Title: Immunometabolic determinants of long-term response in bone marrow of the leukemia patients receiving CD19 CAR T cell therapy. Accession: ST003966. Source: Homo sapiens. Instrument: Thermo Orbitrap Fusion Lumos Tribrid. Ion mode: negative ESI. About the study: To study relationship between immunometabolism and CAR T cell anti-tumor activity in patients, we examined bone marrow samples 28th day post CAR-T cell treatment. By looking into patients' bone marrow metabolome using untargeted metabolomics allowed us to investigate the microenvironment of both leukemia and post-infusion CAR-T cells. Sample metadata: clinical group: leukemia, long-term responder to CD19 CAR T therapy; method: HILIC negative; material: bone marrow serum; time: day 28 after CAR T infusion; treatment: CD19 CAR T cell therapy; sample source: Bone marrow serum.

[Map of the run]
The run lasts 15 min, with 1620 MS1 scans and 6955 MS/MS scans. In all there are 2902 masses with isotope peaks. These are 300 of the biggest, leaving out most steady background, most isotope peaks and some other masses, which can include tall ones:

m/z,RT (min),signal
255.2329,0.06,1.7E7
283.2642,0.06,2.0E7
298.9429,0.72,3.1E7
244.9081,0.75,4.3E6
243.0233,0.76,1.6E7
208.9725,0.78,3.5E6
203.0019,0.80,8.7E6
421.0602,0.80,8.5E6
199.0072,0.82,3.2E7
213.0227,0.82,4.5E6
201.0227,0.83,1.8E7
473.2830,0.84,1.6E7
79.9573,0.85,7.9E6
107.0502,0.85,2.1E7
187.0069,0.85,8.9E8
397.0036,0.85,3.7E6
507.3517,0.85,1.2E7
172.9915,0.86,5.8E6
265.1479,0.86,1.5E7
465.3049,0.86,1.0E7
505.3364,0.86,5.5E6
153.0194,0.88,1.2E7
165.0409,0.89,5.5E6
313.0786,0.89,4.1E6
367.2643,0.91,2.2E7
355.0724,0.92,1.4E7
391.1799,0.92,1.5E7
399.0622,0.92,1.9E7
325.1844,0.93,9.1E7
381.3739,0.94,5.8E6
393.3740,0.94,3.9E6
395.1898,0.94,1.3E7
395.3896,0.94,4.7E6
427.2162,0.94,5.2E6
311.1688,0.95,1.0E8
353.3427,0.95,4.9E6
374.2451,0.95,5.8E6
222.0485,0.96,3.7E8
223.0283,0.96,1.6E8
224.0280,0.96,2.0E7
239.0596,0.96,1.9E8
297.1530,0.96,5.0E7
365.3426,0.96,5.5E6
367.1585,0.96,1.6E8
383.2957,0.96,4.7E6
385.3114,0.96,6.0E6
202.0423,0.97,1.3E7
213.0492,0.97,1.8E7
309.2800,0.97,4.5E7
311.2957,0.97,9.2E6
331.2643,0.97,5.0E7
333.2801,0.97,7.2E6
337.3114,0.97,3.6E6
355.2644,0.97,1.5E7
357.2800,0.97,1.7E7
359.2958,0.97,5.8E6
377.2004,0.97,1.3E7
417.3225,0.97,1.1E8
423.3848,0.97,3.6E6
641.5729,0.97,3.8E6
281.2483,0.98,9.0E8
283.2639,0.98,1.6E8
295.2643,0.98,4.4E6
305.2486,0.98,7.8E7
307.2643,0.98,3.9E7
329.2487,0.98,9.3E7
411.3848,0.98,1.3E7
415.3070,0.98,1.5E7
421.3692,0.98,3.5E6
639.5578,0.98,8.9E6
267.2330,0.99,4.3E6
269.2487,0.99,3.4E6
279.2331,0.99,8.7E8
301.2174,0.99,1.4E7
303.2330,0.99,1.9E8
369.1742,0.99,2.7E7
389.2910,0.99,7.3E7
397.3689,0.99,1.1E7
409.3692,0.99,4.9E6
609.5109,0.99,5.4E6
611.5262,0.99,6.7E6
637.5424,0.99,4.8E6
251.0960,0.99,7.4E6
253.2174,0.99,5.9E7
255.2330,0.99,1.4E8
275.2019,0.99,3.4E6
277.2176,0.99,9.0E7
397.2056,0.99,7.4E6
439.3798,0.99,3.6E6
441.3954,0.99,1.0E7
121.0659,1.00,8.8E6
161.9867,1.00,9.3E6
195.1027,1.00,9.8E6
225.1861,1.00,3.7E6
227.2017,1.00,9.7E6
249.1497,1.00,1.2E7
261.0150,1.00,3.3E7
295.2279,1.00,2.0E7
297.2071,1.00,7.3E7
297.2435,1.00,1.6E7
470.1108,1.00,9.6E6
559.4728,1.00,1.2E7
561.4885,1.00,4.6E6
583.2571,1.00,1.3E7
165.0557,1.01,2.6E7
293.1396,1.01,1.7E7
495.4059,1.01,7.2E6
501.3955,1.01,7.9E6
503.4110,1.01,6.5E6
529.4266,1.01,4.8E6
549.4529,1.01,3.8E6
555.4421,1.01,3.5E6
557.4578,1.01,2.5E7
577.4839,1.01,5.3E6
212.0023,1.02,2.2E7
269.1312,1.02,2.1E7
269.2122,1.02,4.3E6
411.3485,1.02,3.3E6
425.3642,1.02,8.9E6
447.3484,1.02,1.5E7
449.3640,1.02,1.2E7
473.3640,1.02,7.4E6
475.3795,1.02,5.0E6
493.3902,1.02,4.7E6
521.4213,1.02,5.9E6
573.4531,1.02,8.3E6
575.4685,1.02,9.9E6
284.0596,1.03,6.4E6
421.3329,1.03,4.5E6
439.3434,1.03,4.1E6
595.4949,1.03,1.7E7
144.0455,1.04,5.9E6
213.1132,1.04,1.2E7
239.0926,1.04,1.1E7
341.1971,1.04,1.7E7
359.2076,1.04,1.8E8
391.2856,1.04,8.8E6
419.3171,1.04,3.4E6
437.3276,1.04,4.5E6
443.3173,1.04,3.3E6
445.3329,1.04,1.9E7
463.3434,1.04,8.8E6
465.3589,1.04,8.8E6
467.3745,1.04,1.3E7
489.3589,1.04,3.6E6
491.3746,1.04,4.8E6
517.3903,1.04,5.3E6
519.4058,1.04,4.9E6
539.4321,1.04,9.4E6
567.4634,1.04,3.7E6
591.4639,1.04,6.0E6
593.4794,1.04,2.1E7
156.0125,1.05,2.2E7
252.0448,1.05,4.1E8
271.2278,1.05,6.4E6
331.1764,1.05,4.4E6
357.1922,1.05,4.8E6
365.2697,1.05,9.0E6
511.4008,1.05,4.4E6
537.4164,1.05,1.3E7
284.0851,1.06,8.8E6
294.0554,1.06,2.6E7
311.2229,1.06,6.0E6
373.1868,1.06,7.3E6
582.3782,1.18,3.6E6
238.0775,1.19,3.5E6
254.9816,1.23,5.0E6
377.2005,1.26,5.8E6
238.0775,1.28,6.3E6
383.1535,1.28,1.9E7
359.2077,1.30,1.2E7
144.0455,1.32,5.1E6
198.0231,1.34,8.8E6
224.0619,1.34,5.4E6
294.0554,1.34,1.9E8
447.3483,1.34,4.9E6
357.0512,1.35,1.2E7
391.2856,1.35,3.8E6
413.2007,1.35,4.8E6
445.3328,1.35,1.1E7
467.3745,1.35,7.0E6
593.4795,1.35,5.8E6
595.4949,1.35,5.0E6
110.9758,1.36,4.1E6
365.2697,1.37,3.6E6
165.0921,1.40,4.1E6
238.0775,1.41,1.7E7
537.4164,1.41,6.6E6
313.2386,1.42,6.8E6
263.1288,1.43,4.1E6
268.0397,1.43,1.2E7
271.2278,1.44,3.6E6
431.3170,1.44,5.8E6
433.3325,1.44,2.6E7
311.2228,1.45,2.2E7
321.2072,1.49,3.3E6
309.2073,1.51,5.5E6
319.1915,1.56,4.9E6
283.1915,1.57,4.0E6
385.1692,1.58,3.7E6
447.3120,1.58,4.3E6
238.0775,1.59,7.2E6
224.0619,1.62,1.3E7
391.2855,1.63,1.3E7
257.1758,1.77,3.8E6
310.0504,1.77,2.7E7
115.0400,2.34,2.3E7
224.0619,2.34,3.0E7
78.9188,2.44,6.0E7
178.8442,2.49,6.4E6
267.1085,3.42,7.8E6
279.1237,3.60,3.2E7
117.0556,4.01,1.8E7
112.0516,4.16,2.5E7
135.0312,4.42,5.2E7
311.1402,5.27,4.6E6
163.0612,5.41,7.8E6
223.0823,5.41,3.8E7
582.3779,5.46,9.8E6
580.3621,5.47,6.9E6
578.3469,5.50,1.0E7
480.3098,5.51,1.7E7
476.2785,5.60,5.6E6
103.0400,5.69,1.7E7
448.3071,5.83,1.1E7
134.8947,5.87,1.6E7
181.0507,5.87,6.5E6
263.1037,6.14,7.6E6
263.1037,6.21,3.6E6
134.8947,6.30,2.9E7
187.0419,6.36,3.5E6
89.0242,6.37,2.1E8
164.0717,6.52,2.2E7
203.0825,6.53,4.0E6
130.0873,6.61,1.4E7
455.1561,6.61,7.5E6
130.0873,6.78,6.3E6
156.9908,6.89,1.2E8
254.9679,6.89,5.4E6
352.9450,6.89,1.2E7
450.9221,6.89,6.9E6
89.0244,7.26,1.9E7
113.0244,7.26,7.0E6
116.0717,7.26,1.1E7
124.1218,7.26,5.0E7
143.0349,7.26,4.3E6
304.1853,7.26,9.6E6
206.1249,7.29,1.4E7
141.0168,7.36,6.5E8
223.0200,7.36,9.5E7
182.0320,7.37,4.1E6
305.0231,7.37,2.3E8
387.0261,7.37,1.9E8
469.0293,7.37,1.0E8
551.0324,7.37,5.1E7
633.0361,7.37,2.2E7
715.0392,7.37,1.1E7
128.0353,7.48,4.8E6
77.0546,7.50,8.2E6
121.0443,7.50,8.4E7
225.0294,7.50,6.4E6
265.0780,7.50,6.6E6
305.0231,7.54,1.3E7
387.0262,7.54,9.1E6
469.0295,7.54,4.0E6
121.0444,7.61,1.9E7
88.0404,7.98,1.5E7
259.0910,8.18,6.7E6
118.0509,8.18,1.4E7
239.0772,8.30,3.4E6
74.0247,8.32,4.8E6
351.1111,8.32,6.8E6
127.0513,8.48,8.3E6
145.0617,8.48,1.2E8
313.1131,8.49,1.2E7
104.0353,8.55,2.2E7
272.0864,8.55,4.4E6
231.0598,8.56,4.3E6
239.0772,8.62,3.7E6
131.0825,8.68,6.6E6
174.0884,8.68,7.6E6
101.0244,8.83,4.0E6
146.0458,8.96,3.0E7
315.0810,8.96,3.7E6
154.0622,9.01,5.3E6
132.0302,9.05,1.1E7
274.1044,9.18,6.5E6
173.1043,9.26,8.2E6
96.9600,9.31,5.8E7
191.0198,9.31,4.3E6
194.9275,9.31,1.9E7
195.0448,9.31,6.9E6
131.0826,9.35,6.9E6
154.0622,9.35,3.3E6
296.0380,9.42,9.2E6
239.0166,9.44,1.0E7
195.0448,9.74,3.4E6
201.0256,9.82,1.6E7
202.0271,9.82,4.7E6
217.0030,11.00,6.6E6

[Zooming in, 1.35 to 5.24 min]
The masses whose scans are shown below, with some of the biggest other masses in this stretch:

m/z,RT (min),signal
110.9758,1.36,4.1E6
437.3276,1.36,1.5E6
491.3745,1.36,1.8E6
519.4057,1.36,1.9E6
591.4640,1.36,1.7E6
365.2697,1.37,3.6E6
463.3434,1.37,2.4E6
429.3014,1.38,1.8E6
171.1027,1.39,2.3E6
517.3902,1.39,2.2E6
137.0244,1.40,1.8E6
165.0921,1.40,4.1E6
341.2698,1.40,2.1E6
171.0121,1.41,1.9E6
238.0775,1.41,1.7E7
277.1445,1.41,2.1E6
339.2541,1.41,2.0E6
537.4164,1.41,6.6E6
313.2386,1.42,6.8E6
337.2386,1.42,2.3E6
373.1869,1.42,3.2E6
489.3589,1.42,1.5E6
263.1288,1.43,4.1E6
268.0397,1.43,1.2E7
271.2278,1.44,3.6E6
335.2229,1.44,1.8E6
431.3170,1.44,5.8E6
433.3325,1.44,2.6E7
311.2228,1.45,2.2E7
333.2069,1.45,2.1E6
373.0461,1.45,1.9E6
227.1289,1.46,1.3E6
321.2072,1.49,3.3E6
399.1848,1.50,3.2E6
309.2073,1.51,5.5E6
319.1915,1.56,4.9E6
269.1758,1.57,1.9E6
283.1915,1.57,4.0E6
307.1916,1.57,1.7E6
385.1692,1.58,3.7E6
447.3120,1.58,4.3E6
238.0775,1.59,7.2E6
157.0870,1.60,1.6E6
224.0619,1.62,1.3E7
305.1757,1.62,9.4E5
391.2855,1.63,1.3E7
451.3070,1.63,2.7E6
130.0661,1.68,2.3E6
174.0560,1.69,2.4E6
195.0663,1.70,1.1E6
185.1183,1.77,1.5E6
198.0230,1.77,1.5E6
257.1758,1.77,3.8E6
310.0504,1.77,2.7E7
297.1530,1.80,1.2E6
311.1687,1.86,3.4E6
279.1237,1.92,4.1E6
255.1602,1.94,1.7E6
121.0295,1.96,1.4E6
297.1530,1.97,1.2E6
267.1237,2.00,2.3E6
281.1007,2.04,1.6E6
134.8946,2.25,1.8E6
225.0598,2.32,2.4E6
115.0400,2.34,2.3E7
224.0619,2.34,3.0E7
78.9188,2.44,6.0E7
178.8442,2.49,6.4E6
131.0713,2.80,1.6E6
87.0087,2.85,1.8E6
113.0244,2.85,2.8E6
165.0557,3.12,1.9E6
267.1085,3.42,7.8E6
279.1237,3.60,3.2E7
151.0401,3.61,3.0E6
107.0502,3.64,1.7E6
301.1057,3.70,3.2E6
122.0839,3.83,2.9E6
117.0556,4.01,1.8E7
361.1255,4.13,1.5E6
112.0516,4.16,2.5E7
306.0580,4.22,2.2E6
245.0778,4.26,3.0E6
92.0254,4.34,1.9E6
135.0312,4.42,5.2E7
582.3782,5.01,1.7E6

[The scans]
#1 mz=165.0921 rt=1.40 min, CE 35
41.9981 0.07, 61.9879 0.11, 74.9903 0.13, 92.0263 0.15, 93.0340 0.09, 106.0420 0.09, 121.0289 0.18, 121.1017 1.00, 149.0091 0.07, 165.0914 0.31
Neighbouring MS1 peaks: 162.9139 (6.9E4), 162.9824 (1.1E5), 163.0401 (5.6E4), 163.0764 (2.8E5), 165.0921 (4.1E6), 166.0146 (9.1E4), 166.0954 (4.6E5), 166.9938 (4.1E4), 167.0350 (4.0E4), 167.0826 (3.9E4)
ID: The ion is C10H13O2-. (p = 1.00).
Peak assignments: 165.0914: C10H13O2- (precursor); 121.1017: C9H13- loss of CO2; 121.0289: C7H5O2- loss of C3H8; 93.0340: C6H5O- loss of C4H8O; 92.0263: C6H4O-•

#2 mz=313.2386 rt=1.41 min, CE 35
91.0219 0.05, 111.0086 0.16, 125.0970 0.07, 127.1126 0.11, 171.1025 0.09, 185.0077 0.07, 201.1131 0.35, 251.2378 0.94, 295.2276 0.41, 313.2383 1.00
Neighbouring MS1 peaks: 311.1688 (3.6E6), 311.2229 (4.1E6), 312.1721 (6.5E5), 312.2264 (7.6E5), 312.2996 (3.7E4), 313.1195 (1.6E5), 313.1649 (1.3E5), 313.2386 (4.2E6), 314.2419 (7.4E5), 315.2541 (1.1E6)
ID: Ion C18H33O4-, likely [M-H]- of C18H34O4; structure open. (p = 0.98). Likely class: Fatty Acyls.
Peak assignments: 313.2383: C18H33O4- (precursor); 251.2378: C17H31O- loss of CH2O3; 201.1131: C10H17O4-; 171.1025: C9H15O3-; 127.1126: C8H15O-; 125.0970: C8H13O-; 111.0086: C5H3O3-

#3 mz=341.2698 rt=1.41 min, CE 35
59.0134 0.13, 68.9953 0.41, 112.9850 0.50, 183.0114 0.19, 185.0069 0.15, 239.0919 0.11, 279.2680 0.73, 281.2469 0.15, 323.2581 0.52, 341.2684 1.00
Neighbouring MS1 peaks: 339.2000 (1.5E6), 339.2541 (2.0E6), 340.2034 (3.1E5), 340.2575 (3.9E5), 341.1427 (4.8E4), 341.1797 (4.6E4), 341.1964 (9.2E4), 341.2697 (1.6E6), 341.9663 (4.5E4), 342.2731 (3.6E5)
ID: The ion is C20H37O4-. (p = 1.00). Likely class: Fatty Acyls.
Peak assignments: 341.2684: C20H37O4- (precursor); 323.2581: C20H35O3- loss of H2O; 281.2469: C18H33O2- loss of C2H4O2; 279.2680: C19H35O- loss of CH2O3; 59.0134: C2H3O2-

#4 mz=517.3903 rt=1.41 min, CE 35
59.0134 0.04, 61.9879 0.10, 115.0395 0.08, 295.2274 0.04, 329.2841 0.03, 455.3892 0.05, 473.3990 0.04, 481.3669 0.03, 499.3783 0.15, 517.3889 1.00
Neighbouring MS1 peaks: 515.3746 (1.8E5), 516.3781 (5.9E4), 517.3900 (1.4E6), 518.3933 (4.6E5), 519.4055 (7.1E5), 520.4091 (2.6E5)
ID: The ion is C32H53O5-. (p = 1.00).
Peak assignments: 517.3889: C32H53O5- (precursor); 499.3783: C32H51O4- loss of H2O; 481.3669: C32H49O3- loss of 2 H2O; 473.3990: C31H53O3- loss of CO2; 329.2841: C23H37O-; 295.2274: C18H31O3-; 115.0395: C5H7O3-; 59.0134: C2H3O2-

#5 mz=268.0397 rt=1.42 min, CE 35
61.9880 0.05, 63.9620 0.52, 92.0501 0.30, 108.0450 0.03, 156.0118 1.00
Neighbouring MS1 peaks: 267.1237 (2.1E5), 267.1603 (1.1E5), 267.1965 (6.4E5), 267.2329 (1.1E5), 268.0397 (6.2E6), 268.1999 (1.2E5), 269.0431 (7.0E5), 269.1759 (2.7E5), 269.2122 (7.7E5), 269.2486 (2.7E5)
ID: Ion C10H10N3O4S-, likely [M-H]- of C10H11N3O4S; structure open. (p = 0.99). Likely class: Benzene and substituted derivatives.
Peak assignments: 156.0118: C6H6NO2S-; 92.0501: C6H6N-
Structure candidates for C10H11N3O4S [M-H]-, most likely first: 5-Hydroxysulfamethoxazole, Nc1ccc(S(=O)(=O)Nc2cc(CO)on2)cc1 (0.12); not listed (0.88)

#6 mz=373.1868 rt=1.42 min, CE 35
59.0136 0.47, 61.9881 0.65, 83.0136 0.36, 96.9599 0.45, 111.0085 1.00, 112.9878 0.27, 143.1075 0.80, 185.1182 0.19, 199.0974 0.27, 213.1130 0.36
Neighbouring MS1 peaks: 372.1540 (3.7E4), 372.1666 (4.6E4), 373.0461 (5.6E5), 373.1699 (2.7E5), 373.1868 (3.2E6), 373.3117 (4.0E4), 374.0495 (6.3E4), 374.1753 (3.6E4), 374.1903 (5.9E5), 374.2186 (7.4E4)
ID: The ion is C18H29O8-. (p = 0.99). Likely class: Carboxylic acids and derivatives.
Peak assignments: 213.1130: C11H17O4-; 199.0974: C10H15O4-; 185.1182: C10H17O3-; 143.1075: C8H15O2-; 112.9878: C4HO4-; 111.0085: C5H3O3-; 83.0136: C4H3O2-; 59.0136: C2H3O2-

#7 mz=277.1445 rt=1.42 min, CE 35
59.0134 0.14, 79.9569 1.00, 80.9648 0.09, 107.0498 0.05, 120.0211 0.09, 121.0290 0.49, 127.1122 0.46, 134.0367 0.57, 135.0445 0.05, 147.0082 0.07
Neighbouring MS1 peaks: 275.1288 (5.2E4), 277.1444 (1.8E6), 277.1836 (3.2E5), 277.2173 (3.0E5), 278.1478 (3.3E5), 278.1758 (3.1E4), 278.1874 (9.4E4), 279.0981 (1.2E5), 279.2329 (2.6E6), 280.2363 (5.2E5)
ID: The ion is C16H21O4-. (p = 1.00). Likely class: Benzene and substituted derivatives.
Peak assignments: 135.0445: C8H7O2-; 134.0367: C8H6O2-•; 127.1122: C8H15O-; 121.0290: C7H5O2-; 107.0498: C7H7O-; 59.0134: C2H3O2-

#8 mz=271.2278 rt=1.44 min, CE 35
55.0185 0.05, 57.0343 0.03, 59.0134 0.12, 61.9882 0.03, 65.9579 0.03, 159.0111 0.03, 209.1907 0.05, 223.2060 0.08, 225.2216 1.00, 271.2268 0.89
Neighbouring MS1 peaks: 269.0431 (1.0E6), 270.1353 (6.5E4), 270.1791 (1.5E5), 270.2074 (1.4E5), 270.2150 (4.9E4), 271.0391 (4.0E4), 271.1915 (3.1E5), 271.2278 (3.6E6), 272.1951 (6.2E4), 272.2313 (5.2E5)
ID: The ion is C16H31O3-. (p = 1.00). Likely class: Fatty Acyls.
Peak assignments: 271.2268: C16H31O3- (precursor); 225.2216: C15H29O- loss of CH2O2; 223.2060: C15H27O- loss of CH4O2; 209.1907: C14H25O- loss of C2H6O2; 59.0134: C2H3O2-; 55.0185: C3H3O-

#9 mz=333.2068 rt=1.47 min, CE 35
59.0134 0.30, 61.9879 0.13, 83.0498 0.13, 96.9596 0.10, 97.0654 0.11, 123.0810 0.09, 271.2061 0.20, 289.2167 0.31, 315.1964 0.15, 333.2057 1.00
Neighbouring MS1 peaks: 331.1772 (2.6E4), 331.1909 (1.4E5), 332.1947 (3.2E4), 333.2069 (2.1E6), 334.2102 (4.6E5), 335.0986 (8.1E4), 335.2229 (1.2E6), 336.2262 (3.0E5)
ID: The ion is C20H29O4-. (p = 1.00).
Peak assignments: 333.2057: C20H29O4- (precursor); 289.2167: C19H29O2- loss of CO2; 271.2061: C19H27O- loss of CH2O3; 123.0810: C8H11O-; 97.0654: C6H9O-; 83.0498: C5H7O-; 59.0134: C2H3O2-

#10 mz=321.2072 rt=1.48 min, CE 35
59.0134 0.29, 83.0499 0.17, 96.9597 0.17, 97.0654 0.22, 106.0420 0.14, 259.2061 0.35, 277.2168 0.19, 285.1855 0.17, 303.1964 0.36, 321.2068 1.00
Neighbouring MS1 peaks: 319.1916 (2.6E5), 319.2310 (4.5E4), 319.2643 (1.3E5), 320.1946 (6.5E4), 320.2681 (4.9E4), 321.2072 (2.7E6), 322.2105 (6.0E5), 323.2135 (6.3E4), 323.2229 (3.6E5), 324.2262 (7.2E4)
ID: The ion is C19H29O4-. (p = 1.00).
Peak assignments: 321.2068: C19H29O4- (precursor); 285.1855: C19H25O2- loss of 2 H2O; 277.2168: C18H29O2- loss of CO2; 259.2061: C18H27O- loss of CH2O3; 106.0420: C7H6O-•; 97.0654: C6H9O-; 83.0499: C5H7O-; 59.0134: C2H3O2-

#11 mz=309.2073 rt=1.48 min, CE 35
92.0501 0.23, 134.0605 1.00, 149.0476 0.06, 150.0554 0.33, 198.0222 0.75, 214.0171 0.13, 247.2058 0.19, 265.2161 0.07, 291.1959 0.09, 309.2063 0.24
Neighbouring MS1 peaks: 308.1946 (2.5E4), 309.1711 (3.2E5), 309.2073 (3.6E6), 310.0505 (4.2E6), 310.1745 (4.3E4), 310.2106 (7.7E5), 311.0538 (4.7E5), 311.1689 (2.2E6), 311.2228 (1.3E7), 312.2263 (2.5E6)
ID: Ion C18H29O4-, likely [M-H]- of C18H30O4; structure open. Much of the strong signal is not assigned to this ion.

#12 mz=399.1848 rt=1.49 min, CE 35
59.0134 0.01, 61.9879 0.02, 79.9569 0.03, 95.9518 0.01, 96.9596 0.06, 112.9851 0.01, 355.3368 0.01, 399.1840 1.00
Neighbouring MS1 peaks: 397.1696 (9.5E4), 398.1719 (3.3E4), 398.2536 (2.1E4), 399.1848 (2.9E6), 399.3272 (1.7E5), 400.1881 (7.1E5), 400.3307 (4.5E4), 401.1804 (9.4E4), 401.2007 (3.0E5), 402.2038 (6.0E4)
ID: Ion formula probably C20H31O6S-. (p = 0.81).
Peak assignments: 399.1840: C20H31O6S- (precursor); 96.9596: HO4S-; 59.0134: C2H3O2-

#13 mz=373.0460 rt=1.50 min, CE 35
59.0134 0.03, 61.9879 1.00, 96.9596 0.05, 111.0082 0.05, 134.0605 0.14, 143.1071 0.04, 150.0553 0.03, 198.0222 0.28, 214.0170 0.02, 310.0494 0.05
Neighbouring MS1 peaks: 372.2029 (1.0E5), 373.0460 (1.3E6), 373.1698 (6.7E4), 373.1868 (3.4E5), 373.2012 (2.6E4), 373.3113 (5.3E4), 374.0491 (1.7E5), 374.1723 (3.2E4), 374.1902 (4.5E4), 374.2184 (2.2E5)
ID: The ion is best explained as C12H13N4O8S-.
Peak assignments: 198.0222: C8H8NO3S-; 134.0605: C8H8NO-; 111.0082: C5H3O3-; 96.9596: HO4S-

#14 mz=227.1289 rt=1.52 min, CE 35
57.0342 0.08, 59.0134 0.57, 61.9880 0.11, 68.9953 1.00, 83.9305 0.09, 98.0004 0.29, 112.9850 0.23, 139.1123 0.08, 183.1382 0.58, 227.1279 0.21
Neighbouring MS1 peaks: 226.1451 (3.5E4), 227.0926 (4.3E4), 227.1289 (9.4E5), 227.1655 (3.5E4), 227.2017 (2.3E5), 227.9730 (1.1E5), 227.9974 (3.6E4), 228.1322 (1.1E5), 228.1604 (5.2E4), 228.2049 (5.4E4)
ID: The ion is C12H19O4-. (p = 1.00).
Peak assignments: 227.1279: C12H19O4- (precursor); 183.1382: C11H19O2- loss of CO2; 139.1123: C9H15O- loss of C3H4O3; 98.0004: C4H2O3-•; 59.0134: C2H3O2-; 57.0342: C3H5O-

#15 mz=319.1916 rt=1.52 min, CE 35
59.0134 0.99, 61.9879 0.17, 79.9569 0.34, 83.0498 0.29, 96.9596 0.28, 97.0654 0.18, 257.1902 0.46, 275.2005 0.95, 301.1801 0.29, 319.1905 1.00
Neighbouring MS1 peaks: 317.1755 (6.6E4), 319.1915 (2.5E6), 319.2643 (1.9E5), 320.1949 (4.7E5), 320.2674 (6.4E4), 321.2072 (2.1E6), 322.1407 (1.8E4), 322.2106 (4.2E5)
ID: The ion is C19H27O4-. (p = 1.00).
Peak assignments: 319.1905: C19H27O4- (precursor); 301.1801: C19H25O3- loss of H2O; 275.2005: C18H27O2- loss of CO2; 257.1902: C18H25O- loss of CH2O3; 97.0654: C6H9O-; 83.0498: C5H7O-; 59.0134: C2H3O2-

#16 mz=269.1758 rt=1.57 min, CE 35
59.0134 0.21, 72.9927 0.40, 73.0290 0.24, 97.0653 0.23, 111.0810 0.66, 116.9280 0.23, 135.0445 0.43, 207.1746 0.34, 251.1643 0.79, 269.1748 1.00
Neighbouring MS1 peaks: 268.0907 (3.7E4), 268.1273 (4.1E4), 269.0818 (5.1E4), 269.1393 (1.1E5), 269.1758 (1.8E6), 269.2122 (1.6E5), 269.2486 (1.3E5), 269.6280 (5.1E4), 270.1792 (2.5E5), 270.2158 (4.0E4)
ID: The ion is C15H25O4-. (p = 0.99).
Peak assignments: 269.1748: C15H25O4- (precursor); 251.1643: C15H23O3- loss of H2O; 207.1746: C14H23O- loss of CH2O3; 135.0445: C8H7O2-; 111.0810: C7H11O-; 97.0653: C6H9O-; 73.0290: C3H5O2-; 72.9927: C2HO3-; 59.0134: C2H3O2-

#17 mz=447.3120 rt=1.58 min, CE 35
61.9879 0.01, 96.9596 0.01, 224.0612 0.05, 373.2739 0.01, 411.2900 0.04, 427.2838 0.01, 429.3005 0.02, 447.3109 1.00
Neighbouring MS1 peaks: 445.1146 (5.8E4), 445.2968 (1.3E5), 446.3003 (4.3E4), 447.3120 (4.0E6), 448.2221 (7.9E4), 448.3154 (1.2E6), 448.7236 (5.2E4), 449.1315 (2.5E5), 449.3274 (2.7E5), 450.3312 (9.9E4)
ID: Ion formula probably C27H43O5-.

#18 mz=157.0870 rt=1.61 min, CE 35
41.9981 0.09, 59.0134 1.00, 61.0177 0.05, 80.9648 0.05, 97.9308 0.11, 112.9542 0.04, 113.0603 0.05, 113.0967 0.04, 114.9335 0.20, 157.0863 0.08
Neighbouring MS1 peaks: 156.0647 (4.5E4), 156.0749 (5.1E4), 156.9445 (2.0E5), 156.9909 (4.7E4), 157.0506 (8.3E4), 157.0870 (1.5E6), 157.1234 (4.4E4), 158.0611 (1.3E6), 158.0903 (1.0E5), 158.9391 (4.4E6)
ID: Ion C8H13O3-, likely [M-H]- of C8H14O3; structure open. (p = 0.97).
Peak assignments: 157.0863: C8H13O3- (precursor); 113.0967: C7H13O- loss of CO2; 113.0603: C6H9O2- loss of C2H4O; 59.0134: C2H3O2- loss of C6H10O
Structure candidates for C8H14O3 [M-H]-, most likely first: 4-hydroxy-5-(2-methylpropyl)oxolan-2-one, CC(C)CC1OC(=O)CC1O (0.06); (1-hydroxycyclohexyl)acetic acid, O=C(O)CC1(O)CCCCC1 (0.04); not listed (0.90)

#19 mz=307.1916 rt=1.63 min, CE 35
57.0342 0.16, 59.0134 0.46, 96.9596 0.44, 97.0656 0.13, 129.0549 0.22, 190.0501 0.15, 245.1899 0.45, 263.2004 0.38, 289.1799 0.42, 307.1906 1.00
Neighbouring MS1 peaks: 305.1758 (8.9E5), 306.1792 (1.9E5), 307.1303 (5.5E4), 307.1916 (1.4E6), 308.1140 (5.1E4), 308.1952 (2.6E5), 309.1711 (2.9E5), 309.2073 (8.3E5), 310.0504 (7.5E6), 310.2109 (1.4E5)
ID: The ion is C18H27O4-. (p = 1.00).
Peak assignments: 307.1906: C18H27O4- (precursor); 289.1799: C18H25O3- loss of H2O; 263.2004: C17H27O2- loss of CO2; 245.1899: C17H25O- loss of CH2O3; 129.0549: C6H9O3-; 97.0656: C6H9O-; 59.0134: C2H3O2-; 57.0342: C3H5O-

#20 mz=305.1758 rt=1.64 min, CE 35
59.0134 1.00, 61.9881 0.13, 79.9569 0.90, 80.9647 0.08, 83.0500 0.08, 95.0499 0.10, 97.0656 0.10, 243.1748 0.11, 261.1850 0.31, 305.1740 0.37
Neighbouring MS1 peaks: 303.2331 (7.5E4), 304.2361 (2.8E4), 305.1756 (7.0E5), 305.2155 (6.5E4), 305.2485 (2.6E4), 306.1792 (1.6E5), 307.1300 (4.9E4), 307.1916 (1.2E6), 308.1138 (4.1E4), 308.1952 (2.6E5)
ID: The ion is C18H25O4-. (p = 0.90).
Peak assignments: 305.1740: C18H25O4- (precursor); 261.1850: C17H25O2- loss of CO2; 243.1748: C17H23O- loss of CH2O3; 97.0656: C6H9O-; 95.0499: C6H7O-; 83.0500: C5H7O-; 59.0134: C2H3O2-

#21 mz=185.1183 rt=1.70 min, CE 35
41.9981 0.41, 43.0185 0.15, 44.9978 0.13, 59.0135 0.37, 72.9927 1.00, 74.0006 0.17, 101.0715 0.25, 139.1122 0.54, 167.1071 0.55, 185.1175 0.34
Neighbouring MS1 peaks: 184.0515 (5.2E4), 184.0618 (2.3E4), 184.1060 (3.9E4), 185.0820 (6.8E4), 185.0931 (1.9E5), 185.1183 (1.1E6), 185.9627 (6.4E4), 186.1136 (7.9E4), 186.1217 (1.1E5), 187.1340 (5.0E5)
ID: The ion is C10H17O3-. (p = 1.00).
Peak assignments: 185.1175: C10H17O3- (precursor); 167.1071: C10H15O2- loss of H2O; 139.1122: C9H15O- loss of CH2O2; 72.9927: C2HO3-; 59.0135: C2H3O2-; 44.9978: CHO2-; 43.0185: C2H3O-

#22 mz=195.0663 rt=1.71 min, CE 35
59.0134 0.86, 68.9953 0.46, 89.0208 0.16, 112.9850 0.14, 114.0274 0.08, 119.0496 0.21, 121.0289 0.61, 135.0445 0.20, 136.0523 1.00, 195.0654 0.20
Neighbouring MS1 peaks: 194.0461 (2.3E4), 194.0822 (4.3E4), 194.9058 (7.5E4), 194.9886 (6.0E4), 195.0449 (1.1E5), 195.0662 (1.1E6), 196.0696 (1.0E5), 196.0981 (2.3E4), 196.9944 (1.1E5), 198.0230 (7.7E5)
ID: The ion is C10H11O4-. (p = 1.00). Likely class: Phenylpropanoic acids.
Peak assignments: 195.0654: C10H11O4- (precursor); 136.0523: C8H8O2-•; 135.0445: C8H7O2- loss of C2H4O2; 121.0289: C7H5O2- loss of C3H6O2; 119.0496: C8H7O- loss of C2H4O3; 59.0134: C2H3O2-

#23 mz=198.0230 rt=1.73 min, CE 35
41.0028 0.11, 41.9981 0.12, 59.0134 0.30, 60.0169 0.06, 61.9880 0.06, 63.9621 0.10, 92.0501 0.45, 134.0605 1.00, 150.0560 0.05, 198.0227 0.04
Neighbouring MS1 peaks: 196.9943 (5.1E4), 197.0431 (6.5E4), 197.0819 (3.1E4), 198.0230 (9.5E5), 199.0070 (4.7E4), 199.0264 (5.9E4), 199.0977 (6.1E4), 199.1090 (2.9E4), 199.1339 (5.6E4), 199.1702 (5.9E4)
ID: The ion is C8H8NO3S-. (p = 1.00). Likely class: Benzene and substituted derivatives.
Peak assignments: 198.0227: C8H8NO3S- (precursor); 150.0560: C8H8NO2- loss of OS; 134.0605: C8H8NO- loss of O2S; 92.0501: C6H6N-; 59.0134: C2H3O2-; 41.9981: CNO-; 41.0028: C2HO-

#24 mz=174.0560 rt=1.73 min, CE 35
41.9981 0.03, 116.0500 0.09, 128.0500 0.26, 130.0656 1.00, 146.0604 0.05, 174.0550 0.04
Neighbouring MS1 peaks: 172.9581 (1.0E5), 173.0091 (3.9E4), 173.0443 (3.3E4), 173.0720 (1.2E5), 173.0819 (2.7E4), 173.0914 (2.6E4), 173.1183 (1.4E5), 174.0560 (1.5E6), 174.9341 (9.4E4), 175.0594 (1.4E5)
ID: The ion is C10H8NO2-. (p = 1.00). Likely class: Indoles and derivatives.
Peak assignments: 174.0550: C10H8NO2- (precursor); 146.0604: C9H8NO- loss of CO; 130.0656: C9H8N- loss of CO2; 128.0500: C9H6N- loss of CH2O2; 116.0500: C8H6N- loss of C2H2O2

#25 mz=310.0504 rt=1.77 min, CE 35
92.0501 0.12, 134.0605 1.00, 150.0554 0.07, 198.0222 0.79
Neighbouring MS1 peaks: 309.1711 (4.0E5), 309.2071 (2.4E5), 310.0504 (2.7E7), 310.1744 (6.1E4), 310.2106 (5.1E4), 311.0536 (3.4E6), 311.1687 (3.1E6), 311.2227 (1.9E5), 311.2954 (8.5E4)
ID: Ion C12H12N3O5S-, likely [M-H]- of C12H13N3O5S; structure open. (p = 0.99).
Peak assignments: 198.0222: C8H8NO3S-; 150.0554: C8H8NO2-; 134.0605: C8H8NO-; 92.0501: C6H6N-
Structure candidates for C12H13N3O5S [M-H]-, most likely first: N4-acetyl-5-hydroxysulfamethoxazole*, CC(=O)Nc1ccc(S(=O)(=O)Nc2cc(CO)on2)cc1 (0.32); COc1cc(NS(=O)(=O)c2ccc(NC(C)=O)cc2)no1 (in silico) (0.03); not listed (0.65)

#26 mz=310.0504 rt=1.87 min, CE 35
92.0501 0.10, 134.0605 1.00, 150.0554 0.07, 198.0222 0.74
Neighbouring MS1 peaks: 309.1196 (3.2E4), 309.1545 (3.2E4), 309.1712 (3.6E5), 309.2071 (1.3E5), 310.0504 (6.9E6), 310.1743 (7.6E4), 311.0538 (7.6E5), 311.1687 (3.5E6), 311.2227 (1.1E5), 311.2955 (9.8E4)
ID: Ion C12H12N3O5S-, likely [M-H]- of C12H13N3O5S; structure open. (p = 0.99). Likely class: Benzene and substituted derivatives.
Peak assignments: 198.0222: C8H8NO3S-; 150.0554: C8H8NO2-; 134.0605: C8H8NO-; 92.0501: C6H6N-
Structure candidates for C12H13N3O5S [M-H]-, most likely first: N4-acetyl-5-hydroxysulfamethoxazole*, CC(=O)Nc1ccc(S(=O)(=O)Nc2cc(CO)on2)cc1 (0.32); COc1cc(NS(=O)(=O)c2ccc(NC(C)=O)cc2)no1 (in silico) (0.03); not listed (0.65)

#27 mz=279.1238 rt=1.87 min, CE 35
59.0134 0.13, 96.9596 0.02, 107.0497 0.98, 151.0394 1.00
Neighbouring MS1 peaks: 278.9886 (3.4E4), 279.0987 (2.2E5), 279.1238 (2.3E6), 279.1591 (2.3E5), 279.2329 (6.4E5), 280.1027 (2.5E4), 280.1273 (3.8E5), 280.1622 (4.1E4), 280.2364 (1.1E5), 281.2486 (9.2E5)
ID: Ion C15H19O5-, likely [M-H]- of C15H20O5; structure open. (p = 0.99). Likely class: Benzene and substituted derivatives.
Peak assignments: 151.0394: C8H7O3-; 107.0497: C7H7O-; 59.0134: C2H3O2-
Structure candidates for C15H20O5 [M-H]-, most likely first: 3-(4-carboxy-4-methylpentoxy)-4-methylbenzoic acid, Cc1ccc(C(=O)O)cc1OCCCC(C)(C)C(=O)O (0.28); not listed (0.72)

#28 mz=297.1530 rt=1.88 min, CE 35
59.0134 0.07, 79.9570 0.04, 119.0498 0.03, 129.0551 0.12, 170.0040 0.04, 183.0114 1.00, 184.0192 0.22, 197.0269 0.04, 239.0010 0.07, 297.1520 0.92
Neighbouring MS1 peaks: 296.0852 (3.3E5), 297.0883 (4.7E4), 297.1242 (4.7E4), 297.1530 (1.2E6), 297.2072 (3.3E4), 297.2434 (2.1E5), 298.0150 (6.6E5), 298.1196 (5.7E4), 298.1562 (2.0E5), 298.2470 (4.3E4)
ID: Ion C16H25O3S-, likely [M-H]- of C16H26O3S; structure open. (p = 0.96). Likely class: Benzene and substituted derivatives.
Peak assignments: 297.1520: C16H25O3S- (precursor); 197.0269: C9H9O3S-; 184.0192: C8H8O3S-•; 183.0114: C8H7O3S-; 129.0551: C6H9O3-; 59.0134: C2H3O2-
Structure candidates for C16H26O3S [M-H]-, most likely first: 4-decan-3-ylbenzenesulfonic acid, CCCCCCCC(CC)c1ccc(S(=O)(=O)O)cc1 (0.11); 4-decan-2-ylbenzenesulfonic acid, CCCCCCCCC(C)c1ccc(S(=O)(=O)O)cc1 (0.07); 4-decylbenzenesulfonic acid, CCCCCCCCCCc1ccc(S(=O)(=O)O)cc1 (0.05); 4-decan-5-ylbenzenesulfonic acid, CCCCCC(CCCC)c1ccc(S(=O)(=O)O)cc1 (0.04); C10-LAS, CCCCCCC(CCC)c1ccc(S(=O)(=O)O)cc1 (0.04); not listed (0.69)

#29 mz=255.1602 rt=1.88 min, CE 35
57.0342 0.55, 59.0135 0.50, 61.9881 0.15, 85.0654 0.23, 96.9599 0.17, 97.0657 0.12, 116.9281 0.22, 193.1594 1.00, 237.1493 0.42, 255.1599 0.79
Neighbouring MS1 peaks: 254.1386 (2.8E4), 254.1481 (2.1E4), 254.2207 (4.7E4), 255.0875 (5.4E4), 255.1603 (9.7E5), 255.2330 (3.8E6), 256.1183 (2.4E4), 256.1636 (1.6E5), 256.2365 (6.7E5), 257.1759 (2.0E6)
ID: The ion is C14H23O4-. (p = 1.00).
Peak assignments: 255.1599: C14H23O4- (precursor); 237.1493: C14H21O3- loss of H2O; 193.1594: C13H21O- loss of CH2O3; 97.0657: C6H9O-; 85.0654: C5H9O-; 59.0135: C2H3O2-; 57.0342: C3H5O-

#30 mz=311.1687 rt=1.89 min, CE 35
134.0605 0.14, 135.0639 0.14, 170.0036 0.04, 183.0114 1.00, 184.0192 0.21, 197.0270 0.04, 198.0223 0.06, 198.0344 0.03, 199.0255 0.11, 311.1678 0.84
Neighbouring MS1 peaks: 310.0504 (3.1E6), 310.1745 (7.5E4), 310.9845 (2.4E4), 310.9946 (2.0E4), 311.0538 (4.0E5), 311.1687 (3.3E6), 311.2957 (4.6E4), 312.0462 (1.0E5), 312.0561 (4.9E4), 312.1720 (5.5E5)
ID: Ion C17H27O3S-, likely [M-H]- of C17H28O3S; structure open. (p = 0.99).
Peak assignments: 311.1678: C17H27O3S- (precursor); 197.0270: C9H9O3S-; 184.0192: C8H8O3S-•; 183.0114: C8H7O3S-
Structure candidates for C17H28O3S [M-H]-, most likely first: 4-undecan-2-ylbenzenesulfonic acid, CCCCCCCCCC(C)c1ccc(S(=O)(=O)O)cc1 (0.05); 4-undecan-3-ylbenzenesulfonic acid, CCCCCCCCC(CC)c1ccc(S(=O)(=O)O)cc1 (0.05); 4-undecan-6-ylbenzenesulfonic acid, CCCCCC(CCCCC)c1ccc(S(=O)(=O)O)cc1 (0.03); not listed (0.87)

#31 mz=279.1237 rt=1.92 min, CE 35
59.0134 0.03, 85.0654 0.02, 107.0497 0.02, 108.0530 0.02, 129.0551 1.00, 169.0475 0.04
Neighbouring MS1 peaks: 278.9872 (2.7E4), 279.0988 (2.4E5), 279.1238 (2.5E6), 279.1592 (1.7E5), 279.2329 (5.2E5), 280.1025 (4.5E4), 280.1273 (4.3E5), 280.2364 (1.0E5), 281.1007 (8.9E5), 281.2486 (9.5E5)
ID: The ion is C15H19O5-. (p = 0.98).
Peak assignments: 129.0551: C6H9O3-

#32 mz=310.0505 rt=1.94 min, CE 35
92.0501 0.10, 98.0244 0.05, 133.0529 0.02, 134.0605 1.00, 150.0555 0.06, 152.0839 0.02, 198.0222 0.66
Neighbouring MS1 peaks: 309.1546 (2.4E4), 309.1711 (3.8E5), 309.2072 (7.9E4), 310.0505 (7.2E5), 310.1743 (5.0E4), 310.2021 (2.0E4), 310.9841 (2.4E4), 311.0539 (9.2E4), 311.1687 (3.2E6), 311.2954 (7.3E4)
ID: Ion C12H12N3O5S-, likely [M-H]- of C12H13N3O5S; structure open. (p = 0.98). Likely class: Benzene and substituted derivatives.
Peak assignments: 198.0222: C8H8NO3S-; 150.0555: C8H8NO2-; 134.0605: C8H8NO-; 98.0244: C4H4NO2-; 92.0501: C6H6N-
Structure candidates for C12H13N3O5S [M-H]-, most likely first: N4-acetyl-5-hydroxysulfamethoxazole*, CC(=O)Nc1ccc(S(=O)(=O)Nc2cc(CO)on2)cc1 (0.32); COc1cc(NS(=O)(=O)c2ccc(NC(C)=O)cc2)no1 (in silico) (0.03); not listed (0.65)

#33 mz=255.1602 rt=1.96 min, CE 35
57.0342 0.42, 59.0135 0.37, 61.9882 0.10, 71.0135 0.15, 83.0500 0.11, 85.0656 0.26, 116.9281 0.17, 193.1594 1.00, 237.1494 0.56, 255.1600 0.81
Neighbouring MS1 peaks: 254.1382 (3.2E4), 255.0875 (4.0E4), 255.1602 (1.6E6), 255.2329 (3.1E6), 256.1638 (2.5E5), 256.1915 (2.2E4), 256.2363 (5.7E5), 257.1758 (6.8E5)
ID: The ion is C14H23O4-. (p = 1.00).
Peak assignments: 255.1600: C14H23O4- (precursor); 237.1494: C14H21O3- loss of H2O; 193.1594: C13H21O- loss of CH2O3; 85.0656: C5H9O-; 83.0500: C5H7O-; 71.0135: C3H3O2-; 59.0135: C2H3O2-; 57.0342: C3H5O-

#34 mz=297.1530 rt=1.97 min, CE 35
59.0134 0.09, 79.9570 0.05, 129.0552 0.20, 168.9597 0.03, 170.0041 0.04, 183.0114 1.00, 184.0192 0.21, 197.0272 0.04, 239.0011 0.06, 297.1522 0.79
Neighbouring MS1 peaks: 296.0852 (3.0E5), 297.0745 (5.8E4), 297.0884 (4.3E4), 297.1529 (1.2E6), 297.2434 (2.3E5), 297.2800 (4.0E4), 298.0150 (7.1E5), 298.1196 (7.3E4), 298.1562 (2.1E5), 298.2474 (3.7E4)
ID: Ion C16H25O3S-, likely [M-H]- of C16H26O3S; structure open. (p = 0.96). Likely class: Benzene and substituted derivatives.
Peak assignments: 297.1522: C16H25O3S- (precursor); 184.0192: C8H8O3S-•; 183.0114: C8H7O3S-; 129.0552: C6H9O3-; 59.0134: C2H3O2-
Structure candidates for C16H26O3S [M-H]-, most likely first: 4-decan-3-ylbenzenesulfonic acid, CCCCCCCC(CC)c1ccc(S(=O)(=O)O)cc1 (0.11); 4-decan-2-ylbenzenesulfonic acid, CCCCCCCCC(C)c1ccc(S(=O)(=O)O)cc1 (0.07); 4-decylbenzenesulfonic acid, CCCCCCCCCCc1ccc(S(=O)(=O)O)cc1 (0.05); 4-decan-5-ylbenzenesulfonic acid, CCCCCC(CCCC)c1ccc(S(=O)(=O)O)cc1 (0.04); C10-LAS, CCCCCCC(CCC)c1ccc(S(=O)(=O)O)cc1 (0.04); not listed (0.69)

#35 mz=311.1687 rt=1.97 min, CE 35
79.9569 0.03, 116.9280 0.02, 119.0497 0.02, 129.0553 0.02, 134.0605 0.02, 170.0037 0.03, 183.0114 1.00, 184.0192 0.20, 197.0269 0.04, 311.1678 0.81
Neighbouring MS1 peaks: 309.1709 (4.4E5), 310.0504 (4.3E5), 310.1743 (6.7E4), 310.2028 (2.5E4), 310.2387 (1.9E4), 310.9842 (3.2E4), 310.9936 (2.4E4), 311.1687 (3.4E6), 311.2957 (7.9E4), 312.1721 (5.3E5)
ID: Ion C17H27O3S-, likely [M-H]- of C17H28O3S; structure open. (p = 0.99). Likely class: Benzene and substituted derivatives.
Peak assignments: 311.1678: C17H27O3S- (precursor); 184.0192: C8H8O3S-•; 183.0114: C8H7O3S-
Structure candidates for C17H28O3S [M-H]-, most likely first: 4-undecan-3-ylbenzenesulfonic acid, CCCCCCCCC(CC)c1ccc(S(=O)(=O)O)cc1 (0.13); 4-undecan-6-ylbenzenesulfonic acid, CCCCCC(CCCCC)c1ccc(S(=O)(=O)O)cc1 (0.11); C11-LAS, CCCCCCC(CCCC)c1ccc(S(=O)(=O)O)cc1 (0.07); 4-undecan-2-ylbenzenesulfonic acid, CCCCCCCCCC(C)c1ccc(S(=O)(=O)O)cc1 (0.07); not listed (0.62)

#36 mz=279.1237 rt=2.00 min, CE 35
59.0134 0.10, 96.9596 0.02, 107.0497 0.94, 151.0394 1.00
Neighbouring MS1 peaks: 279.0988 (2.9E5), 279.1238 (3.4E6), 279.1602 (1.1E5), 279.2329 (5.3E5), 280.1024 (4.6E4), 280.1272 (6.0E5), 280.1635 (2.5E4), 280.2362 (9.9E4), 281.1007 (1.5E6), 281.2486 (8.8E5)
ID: Ion C15H19O5-, likely [M-H]- of C15H20O5; structure open. (p = 0.99). Likely class: Benzene and substituted derivatives.
Peak assignments: 151.0394: C8H7O3-; 107.0497: C7H7O-; 59.0134: C2H3O2-
Structure candidates for C15H20O5 [M-H]-, most likely first: 3-(4-carboxy-4-methylpentoxy)-4-methylbenzoic acid, Cc1ccc(C(=O)O)cc1OCCCC(C)(C)C(=O)O (0.28); not listed (0.72)

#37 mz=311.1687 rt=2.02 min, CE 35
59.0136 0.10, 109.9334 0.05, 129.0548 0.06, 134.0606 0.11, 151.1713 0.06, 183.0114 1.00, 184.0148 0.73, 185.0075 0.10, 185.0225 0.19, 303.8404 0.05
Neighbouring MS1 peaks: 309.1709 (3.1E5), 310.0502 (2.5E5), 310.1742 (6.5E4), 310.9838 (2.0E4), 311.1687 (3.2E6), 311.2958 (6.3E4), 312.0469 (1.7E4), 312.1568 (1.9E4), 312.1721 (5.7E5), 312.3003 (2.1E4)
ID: Ion C17H27O3S-, likely [M-H]- of C17H28O3S; structure open. (p = 0.95). Likely class: Benzene and substituted derivatives.
Peak assignments: 183.0114: C8H7O3S-; 129.0548: C6H9O3-; 59.0136: C2H3O2-
Structure candidates for C17H28O3S [M-H]-, most likely first: 4-undecan-3-ylbenzenesulfonic acid, CCCCCCCCC(CC)c1ccc(S(=O)(=O)O)cc1 (0.08); 4-undecylbenzenesulfonic acid, CCCCCCCCCCCc1ccc(S(=O)(=O)O)cc1 (0.06); C11-LAS, CCCCCCC(CCCC)c1ccc(S(=O)(=O)O)cc1 (0.04); 4-undecan-2-ylbenzenesulfonic acid, CCCCCCCCCC(C)c1ccc(S(=O)(=O)O)cc1 (0.04); 4-undecan-4-ylbenzenesulfonic acid, CCCCCCCC(CCC)c1ccc(S(=O)(=O)O)cc1 (in silico) (0.03); not listed (0.75)

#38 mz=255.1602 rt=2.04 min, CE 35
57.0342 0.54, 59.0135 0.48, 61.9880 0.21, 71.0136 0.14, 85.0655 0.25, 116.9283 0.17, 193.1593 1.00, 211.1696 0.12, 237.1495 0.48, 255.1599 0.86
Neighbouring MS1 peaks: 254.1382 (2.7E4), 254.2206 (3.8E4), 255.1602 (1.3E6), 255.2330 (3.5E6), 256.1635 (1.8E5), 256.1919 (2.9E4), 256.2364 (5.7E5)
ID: The ion is C14H23O4-. (p = 1.00).
Peak assignments: 255.1599: C14H23O4- (precursor); 211.1696: C13H23O2- loss of CO2; 193.1593: C13H21O- loss of CH2O3; 85.0655: C5H9O-; 71.0136: C3H3O2-; 59.0135: C2H3O2-; 57.0342: C3H5O-

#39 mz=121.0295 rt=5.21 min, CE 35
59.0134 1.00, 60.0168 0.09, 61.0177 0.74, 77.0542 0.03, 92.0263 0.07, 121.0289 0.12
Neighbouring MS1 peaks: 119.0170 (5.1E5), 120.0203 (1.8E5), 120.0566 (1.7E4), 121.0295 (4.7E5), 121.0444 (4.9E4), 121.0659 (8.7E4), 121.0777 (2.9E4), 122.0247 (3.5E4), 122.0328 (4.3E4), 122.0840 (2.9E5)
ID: Ion C7H5O2-, likely [M-H]- of C7H6O2; structure open.

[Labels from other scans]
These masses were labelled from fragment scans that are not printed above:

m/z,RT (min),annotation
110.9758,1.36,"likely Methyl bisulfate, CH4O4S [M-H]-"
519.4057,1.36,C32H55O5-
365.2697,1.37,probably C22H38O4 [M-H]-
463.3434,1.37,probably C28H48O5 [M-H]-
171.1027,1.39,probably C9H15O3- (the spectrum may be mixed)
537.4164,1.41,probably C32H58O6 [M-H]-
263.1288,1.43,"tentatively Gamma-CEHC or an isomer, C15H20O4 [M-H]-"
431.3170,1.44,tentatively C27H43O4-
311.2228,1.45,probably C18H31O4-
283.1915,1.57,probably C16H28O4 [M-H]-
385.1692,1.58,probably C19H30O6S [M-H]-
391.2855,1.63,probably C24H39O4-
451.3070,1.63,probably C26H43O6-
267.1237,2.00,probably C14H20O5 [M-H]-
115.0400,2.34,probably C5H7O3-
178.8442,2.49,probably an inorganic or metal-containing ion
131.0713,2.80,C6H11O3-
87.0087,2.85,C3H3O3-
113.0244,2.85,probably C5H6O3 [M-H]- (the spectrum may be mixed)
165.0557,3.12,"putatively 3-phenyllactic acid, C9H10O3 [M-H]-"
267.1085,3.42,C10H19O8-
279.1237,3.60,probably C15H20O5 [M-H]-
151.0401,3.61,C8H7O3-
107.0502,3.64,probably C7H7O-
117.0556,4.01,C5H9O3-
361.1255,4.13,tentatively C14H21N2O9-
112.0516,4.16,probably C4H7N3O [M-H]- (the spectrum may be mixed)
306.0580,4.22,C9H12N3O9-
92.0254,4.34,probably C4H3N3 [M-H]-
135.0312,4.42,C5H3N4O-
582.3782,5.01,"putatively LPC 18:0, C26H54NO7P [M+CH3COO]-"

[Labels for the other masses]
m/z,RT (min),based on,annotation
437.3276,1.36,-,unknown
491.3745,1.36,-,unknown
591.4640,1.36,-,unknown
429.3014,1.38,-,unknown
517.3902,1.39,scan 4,C32H53O5-
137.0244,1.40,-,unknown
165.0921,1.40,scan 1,C10H13O2-
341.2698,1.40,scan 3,C20H37O4-
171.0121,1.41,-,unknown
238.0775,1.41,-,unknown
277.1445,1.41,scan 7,C16H21O4-
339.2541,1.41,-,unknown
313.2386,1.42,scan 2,probably C18H34O4 [M-H]-
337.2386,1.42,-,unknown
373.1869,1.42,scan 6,C18H29O8-
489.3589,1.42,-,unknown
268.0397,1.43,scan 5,probably C10H11N3O4S [M-H]-
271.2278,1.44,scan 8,C16H31O3-
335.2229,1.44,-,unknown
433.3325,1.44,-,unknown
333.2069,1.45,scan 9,C20H29O4-
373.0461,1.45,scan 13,C12H13N4O8S-
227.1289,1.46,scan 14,C12H19O4-
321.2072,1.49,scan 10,C19H29O4-
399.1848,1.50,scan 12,tentatively C20H31O6S-
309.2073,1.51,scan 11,probably C18H30O4 [M-H]- (the spectrum may be mixed)
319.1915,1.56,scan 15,C19H27O4-
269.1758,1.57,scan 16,C15H25O4-
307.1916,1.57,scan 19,C18H27O4-
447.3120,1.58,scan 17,tentatively C27H43O5-
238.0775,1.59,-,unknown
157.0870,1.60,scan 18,probably C8H14O3 [M-H]-
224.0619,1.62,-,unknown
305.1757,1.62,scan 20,C18H25O4-
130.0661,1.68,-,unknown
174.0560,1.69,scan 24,C10H8NO2-
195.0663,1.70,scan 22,C10H11O4-
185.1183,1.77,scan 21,C10H17O3-
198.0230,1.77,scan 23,C8H8NO3S-
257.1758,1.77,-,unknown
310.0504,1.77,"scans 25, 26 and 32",probably C12H13N3O5S [M-H]-
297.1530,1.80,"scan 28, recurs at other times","probably C16H26O3S [M-H]- (perhaps background, or a peak's tail)"
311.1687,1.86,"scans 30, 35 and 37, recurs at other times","probably C17H28O3S [M-H]- (perhaps background, or a peak's tail)"
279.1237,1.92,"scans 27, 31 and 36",probably C15H20O5 [M-H]-
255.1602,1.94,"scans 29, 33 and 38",C14H23O4-
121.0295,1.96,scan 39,probably C7H6O2 [M-H]-
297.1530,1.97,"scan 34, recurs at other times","probably C16H26O3S [M-H]- (perhaps background, or a peak's tail)"
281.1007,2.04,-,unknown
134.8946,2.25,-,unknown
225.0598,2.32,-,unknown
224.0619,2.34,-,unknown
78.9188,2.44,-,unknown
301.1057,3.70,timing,probably [M+Na-2H]- of the molecule that gives 279.1237 (C15H20O5)
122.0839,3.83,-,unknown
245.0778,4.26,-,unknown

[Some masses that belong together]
- At 3.60 min, 2 masses probably come from one molecule, C15H20O5: 279.1237 [M-H]- and 301.1057 [M+Na-2H]-.